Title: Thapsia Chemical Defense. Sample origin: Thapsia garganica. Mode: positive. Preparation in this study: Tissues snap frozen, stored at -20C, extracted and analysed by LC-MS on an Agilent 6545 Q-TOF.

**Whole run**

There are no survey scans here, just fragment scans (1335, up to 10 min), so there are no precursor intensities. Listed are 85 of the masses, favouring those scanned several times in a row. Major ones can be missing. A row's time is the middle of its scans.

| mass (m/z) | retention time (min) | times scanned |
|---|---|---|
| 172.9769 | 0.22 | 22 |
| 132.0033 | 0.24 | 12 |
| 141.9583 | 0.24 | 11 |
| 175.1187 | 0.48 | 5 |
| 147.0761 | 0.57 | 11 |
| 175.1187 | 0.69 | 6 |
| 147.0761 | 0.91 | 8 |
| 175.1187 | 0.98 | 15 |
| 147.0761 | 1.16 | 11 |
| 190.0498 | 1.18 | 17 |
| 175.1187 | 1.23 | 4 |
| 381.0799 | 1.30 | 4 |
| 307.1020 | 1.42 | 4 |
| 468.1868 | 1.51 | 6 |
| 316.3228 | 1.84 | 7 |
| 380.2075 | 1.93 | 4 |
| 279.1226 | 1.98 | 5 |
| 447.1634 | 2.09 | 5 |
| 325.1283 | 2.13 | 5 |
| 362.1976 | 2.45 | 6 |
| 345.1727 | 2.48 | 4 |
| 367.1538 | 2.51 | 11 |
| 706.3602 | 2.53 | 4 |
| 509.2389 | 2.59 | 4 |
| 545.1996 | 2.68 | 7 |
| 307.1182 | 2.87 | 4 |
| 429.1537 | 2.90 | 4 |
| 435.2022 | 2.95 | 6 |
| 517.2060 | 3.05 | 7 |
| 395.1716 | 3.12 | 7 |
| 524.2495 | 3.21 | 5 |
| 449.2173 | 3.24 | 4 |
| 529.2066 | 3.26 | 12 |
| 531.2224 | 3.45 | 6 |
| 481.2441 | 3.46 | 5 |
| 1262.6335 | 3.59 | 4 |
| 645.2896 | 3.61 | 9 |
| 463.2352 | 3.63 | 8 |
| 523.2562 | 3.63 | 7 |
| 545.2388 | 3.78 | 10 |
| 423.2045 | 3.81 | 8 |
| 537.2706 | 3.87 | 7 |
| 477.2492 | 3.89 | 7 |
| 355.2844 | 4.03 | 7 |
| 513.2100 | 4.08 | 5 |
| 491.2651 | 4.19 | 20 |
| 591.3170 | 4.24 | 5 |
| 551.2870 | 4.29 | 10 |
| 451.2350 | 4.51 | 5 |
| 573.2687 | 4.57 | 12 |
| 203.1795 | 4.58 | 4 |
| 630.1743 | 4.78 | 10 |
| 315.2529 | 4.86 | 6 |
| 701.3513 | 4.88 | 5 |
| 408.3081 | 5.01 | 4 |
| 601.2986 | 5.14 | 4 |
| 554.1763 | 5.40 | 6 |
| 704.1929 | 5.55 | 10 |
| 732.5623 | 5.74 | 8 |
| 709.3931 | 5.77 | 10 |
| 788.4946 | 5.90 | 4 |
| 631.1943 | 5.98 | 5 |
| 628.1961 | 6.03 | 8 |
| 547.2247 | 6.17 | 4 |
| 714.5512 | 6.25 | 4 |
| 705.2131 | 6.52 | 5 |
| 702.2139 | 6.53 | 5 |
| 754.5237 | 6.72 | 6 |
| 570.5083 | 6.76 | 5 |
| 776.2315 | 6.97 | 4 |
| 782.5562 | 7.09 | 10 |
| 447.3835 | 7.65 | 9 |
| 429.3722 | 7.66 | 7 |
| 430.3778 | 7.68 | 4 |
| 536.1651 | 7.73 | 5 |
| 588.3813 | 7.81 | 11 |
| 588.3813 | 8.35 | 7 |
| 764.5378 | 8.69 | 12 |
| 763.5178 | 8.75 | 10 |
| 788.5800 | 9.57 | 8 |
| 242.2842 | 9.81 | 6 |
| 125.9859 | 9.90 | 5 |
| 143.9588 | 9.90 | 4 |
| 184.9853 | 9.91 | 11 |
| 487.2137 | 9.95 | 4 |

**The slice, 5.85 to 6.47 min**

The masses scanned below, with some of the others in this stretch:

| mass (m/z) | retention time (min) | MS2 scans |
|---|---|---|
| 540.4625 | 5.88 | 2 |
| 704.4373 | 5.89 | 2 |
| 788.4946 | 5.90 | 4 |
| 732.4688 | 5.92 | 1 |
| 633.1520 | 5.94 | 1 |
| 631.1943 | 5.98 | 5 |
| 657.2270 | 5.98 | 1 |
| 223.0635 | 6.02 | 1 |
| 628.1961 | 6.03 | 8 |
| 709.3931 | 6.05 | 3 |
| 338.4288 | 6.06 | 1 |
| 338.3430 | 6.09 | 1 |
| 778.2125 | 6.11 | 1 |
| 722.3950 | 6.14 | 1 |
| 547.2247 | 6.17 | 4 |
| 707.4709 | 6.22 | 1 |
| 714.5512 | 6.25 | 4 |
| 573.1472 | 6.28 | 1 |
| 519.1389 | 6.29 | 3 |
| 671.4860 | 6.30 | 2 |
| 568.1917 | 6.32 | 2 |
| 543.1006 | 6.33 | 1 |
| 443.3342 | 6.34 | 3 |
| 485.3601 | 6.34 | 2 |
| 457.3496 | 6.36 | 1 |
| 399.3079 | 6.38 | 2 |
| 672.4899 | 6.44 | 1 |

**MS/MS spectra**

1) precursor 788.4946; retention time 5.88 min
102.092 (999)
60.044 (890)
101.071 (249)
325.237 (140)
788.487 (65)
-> Low-mass fragments fit 102.092 C5H12NO+, 101.071 C4H9N2O+, 60.044 C2H6NO+.

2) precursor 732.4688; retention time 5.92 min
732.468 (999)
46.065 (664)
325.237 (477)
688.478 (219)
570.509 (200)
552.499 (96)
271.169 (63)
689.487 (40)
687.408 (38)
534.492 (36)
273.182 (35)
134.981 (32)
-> Mass differences fit CO2 to 688.478. Low-mass fragments fit 46.065 C2H8N+.

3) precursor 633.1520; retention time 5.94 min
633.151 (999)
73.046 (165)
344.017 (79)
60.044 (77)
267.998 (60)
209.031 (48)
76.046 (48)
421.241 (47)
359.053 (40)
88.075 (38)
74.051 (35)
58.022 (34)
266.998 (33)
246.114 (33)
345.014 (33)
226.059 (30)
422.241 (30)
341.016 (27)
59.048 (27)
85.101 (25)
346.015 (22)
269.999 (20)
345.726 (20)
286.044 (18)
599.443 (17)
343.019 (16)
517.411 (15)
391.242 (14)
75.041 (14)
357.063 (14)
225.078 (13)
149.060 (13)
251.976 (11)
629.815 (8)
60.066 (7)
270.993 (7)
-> Low-mass fragments fit 85.101 C6H13+, 60.044 C2H6NO+, 59.048 C3H7O+.

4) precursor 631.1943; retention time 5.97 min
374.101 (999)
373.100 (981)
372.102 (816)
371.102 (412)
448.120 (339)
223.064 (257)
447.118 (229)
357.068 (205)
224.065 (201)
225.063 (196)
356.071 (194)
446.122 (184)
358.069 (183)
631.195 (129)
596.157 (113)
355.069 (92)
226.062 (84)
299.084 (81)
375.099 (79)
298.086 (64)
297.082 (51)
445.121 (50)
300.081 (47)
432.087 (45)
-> Reads as siloxane background ion. This scan alone may not settle the call.

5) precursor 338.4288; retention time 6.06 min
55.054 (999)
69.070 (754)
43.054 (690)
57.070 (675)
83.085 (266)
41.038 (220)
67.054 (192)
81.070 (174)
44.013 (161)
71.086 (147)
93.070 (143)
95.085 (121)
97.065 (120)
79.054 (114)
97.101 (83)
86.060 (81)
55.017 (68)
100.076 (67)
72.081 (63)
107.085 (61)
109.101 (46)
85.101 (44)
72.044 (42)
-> Low-mass fragments fit 107.085 C8H11+, 100.076 C5H10NO+, 97.101 C7H13+, 97.065 C6H9O+, 95.085 C7H11+, 93.070 C7H9+, 86.060 C4H8NO+, 83.085 C6H11+, 81.070 C6H9+, 79.054 C6H7+, 72.081 C4H10N+, 71.086 C5H11+, 69.070 C5H9+, 67.054 C5H7+, 57.070 C4H9+, 55.054 C4H7+, 55.017 C3H3O+, 43.054 C3H7+, 41.038 C3H5+.

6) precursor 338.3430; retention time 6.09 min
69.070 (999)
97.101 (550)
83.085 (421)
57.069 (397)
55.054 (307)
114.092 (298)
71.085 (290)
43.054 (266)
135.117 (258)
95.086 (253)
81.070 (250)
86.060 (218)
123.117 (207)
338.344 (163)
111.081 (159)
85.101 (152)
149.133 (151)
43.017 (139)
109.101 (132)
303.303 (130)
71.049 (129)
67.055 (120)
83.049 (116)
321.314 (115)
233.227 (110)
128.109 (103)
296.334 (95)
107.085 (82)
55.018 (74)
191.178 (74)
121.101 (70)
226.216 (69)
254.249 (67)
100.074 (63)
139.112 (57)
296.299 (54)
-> Likely formula C22H43NO ([M+H]+, ion C22H44NO+). This scan alone may not settle the call.
Peak assignments: 43.017 C2H3O+; 43.054 C3H7+; 55.018 C3H3O+; 55.054 C4H7+; 57.069 C4H9+; 67.055 C5H7+; 69.070 C5H9+; 71.049 C4H7O+; 71.085 C5H11+; 81.070 C6H9+; 83.049 C5H7O+; 83.085 C6H11+; 85.101 C6H13+; 86.060 C4H8NO+; 95.086 C7H11+; 97.101 C7H13+; 107.085 C8H11+; 109.101 C8H13+; 111.081 C7H11O+; 114.092 C6H12NO+; 121.101 C9H13+; 123.117 C9H15+; 135.117 C10H15+; 149.133 C11H17+; 226.216 C14H28NO+ loss of C8H16; 303.303 C22H39+ loss of H2O + NH3; 321.314 C22H41O+ loss of NH3; 338.344 C22H44NO+ precursor

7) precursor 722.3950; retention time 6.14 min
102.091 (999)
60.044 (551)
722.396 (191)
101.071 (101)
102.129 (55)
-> Low-mass fragments fit 102.091 C5H12NO+, 101.071 C4H9N2O+, 60.044 C2H6NO+.

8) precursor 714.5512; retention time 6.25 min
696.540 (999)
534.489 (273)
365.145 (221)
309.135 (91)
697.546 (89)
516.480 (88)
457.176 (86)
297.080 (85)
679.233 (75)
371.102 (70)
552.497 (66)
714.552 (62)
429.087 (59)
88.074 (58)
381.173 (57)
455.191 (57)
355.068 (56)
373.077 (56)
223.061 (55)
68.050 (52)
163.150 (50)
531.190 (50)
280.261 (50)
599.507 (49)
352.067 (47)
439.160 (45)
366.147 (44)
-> Likely formula C40H75NO9 ([M+H]+, ion C40H76NO9+). Likely class: Sphingolipids.
Peak assignments: 68.050 C4H6N+; 534.489 C34H64NO3+ loss of C6H12O6; 552.497 C34H66NO4+ loss of C6H10O5; 696.540 C40H74NO8+ loss of H2O; 714.552 C40H76NO9+ precursor

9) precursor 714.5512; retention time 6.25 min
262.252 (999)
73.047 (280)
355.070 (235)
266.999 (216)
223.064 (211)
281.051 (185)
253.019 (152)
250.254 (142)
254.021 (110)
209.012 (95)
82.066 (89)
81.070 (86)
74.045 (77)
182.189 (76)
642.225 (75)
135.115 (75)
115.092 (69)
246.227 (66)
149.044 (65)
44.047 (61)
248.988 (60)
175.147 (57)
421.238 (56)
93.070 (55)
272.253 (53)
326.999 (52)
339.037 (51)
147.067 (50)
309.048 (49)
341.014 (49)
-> Low-mass fragments fit 93.070 C7H9+, 82.066 C5H8N+, 81.070 C6H9+.

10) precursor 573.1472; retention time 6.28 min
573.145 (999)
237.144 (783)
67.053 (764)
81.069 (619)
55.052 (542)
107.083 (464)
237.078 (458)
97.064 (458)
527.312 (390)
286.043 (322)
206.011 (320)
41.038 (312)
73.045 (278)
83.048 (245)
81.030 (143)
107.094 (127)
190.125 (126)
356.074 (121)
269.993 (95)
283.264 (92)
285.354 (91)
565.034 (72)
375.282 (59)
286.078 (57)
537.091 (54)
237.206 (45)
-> Low-mass fragments fit 81.069 C6H9+, 41.038 C3H5+.

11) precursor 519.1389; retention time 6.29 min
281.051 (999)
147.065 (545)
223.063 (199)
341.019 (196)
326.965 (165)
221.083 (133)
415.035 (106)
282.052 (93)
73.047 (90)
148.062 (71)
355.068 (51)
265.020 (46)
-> Reads as siloxane background ion.

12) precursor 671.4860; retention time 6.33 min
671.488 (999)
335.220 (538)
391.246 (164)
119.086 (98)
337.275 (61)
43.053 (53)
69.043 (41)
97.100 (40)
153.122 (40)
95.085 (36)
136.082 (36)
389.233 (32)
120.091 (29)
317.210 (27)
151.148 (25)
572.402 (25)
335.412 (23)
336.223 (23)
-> Best ion formula, uncertain: C39H68NaO7+. This scan alone may not settle the call.
Chance of each structure for C39H68O7 [M+Na]+: Uvaricin, CCCCCCCCCCC(OC(C)=O)C1CCC(C2CCC(C(O)CCCCCCCCCCCCC3=CC(C)OC3=O)O2)O1, p=16%; CCCCCCCCCCCCC(OC(C)=O)C1CCC(C(CCCCCCCCCCCCC2=CC(C)OC2=O)OC(C)=O)O1, p=3%; CCCCCCCCCCC(OC(C)=O)C1CCC(C2CCC(C(O)CCCCCCCCCCCCC3C=C(C)OC3=O)O2)O1, p=3%; not listed, p=78%
Peak assignments: 95.085 C7H11+; 119.086 C9H11+; 151.148 C11H19+; 389.233 C23H33O5+; 671.488 C39H68NaO7+ precursor

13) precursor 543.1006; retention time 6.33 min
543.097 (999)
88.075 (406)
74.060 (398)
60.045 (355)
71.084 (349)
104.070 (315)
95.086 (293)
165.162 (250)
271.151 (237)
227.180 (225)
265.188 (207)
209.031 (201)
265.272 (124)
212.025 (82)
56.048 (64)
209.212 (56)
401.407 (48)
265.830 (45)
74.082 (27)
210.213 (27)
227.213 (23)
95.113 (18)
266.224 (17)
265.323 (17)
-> Low-mass fragments fit 104.070 C4H10NO2+, 95.086 C7H11+, 74.060 C3H8NO+, 60.045 C2H6NO+.

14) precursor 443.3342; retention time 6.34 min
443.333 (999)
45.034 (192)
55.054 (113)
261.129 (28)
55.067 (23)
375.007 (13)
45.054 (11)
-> Best ion formula, uncertain: C23H48NaO6+. This scan alone may not settle the call.
Chance of each structure for C23H48O6 [M+Na]+: 2-[2-[2-[2-(2-tridecoxyethoxy)ethoxy]ethoxy]ethoxy]ethanol, CCCCCCCCCCCCCOCCOCCOCCOCCOCCO, p=20%; CCCCCCCCCC(CCC)OCCOCCOCCOCCOCCO, p=4%; CC(C)CCCCCCCCCCOCCOCCOCCOCCOCCO, p=4%; not listed, p=72%
Peak assignments: 45.034 C2H5O+; 55.054 C4H7+; 261.129 C10H22NaO6+ loss of C13H26; 443.333 C23H48NaO6+ precursor

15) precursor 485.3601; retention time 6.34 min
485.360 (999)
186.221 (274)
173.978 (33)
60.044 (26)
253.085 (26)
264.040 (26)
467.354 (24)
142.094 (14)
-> Best ion formula, uncertain: C29H50NaO4+. Another ion of the same compound would help confirm this.

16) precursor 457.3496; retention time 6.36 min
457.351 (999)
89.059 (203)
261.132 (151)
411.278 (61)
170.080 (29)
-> Best ion formula, uncertain: C24H50NaO6+. This scan alone may not settle the call.

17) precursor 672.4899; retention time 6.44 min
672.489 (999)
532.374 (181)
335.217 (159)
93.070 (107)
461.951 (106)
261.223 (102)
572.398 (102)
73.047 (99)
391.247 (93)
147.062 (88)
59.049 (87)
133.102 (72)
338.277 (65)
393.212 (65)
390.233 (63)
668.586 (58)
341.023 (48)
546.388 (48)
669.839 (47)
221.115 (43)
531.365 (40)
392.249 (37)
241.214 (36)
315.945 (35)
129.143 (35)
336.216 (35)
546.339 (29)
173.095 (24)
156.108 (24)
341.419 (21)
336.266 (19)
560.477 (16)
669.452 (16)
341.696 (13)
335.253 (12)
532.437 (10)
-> Low-mass fragments fit 93.070 C7H9+, 59.049 C3H7O+.

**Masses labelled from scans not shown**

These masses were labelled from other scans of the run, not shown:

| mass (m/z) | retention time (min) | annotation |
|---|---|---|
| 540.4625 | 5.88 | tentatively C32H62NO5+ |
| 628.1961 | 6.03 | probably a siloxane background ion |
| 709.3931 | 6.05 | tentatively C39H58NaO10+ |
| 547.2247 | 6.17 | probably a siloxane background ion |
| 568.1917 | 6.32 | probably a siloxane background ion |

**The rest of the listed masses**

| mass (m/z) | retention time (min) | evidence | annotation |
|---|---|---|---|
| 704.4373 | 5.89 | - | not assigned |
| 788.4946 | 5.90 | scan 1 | not assigned |
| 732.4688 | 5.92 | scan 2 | not assigned |
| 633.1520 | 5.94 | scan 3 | not assigned |
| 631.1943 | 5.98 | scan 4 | probably a siloxane background ion |
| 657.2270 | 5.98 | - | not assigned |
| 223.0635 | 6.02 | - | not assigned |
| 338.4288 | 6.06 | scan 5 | not assigned |
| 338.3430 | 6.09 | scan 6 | probably C22H43NO [M+H]+ |
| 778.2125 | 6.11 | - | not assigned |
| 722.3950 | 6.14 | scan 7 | not assigned |
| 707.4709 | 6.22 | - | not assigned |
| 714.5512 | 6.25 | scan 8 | probably C40H75NO9 [M+H]+ |
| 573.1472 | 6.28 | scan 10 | not assigned |
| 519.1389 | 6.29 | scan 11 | probably a siloxane background ion |
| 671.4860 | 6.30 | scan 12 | tentatively C39H68NaO7+ |
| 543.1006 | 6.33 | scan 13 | not assigned |
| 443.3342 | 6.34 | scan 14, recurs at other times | tentatively C23H48NaO6+ (perhaps background, or a peak's tail) |
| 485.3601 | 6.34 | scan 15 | tentatively C29H50NaO4+ |
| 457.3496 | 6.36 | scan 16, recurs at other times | tentatively C24H50NaO6+ (perhaps background, or a peak's tail) |
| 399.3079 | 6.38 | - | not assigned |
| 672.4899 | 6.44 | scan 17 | not assigned |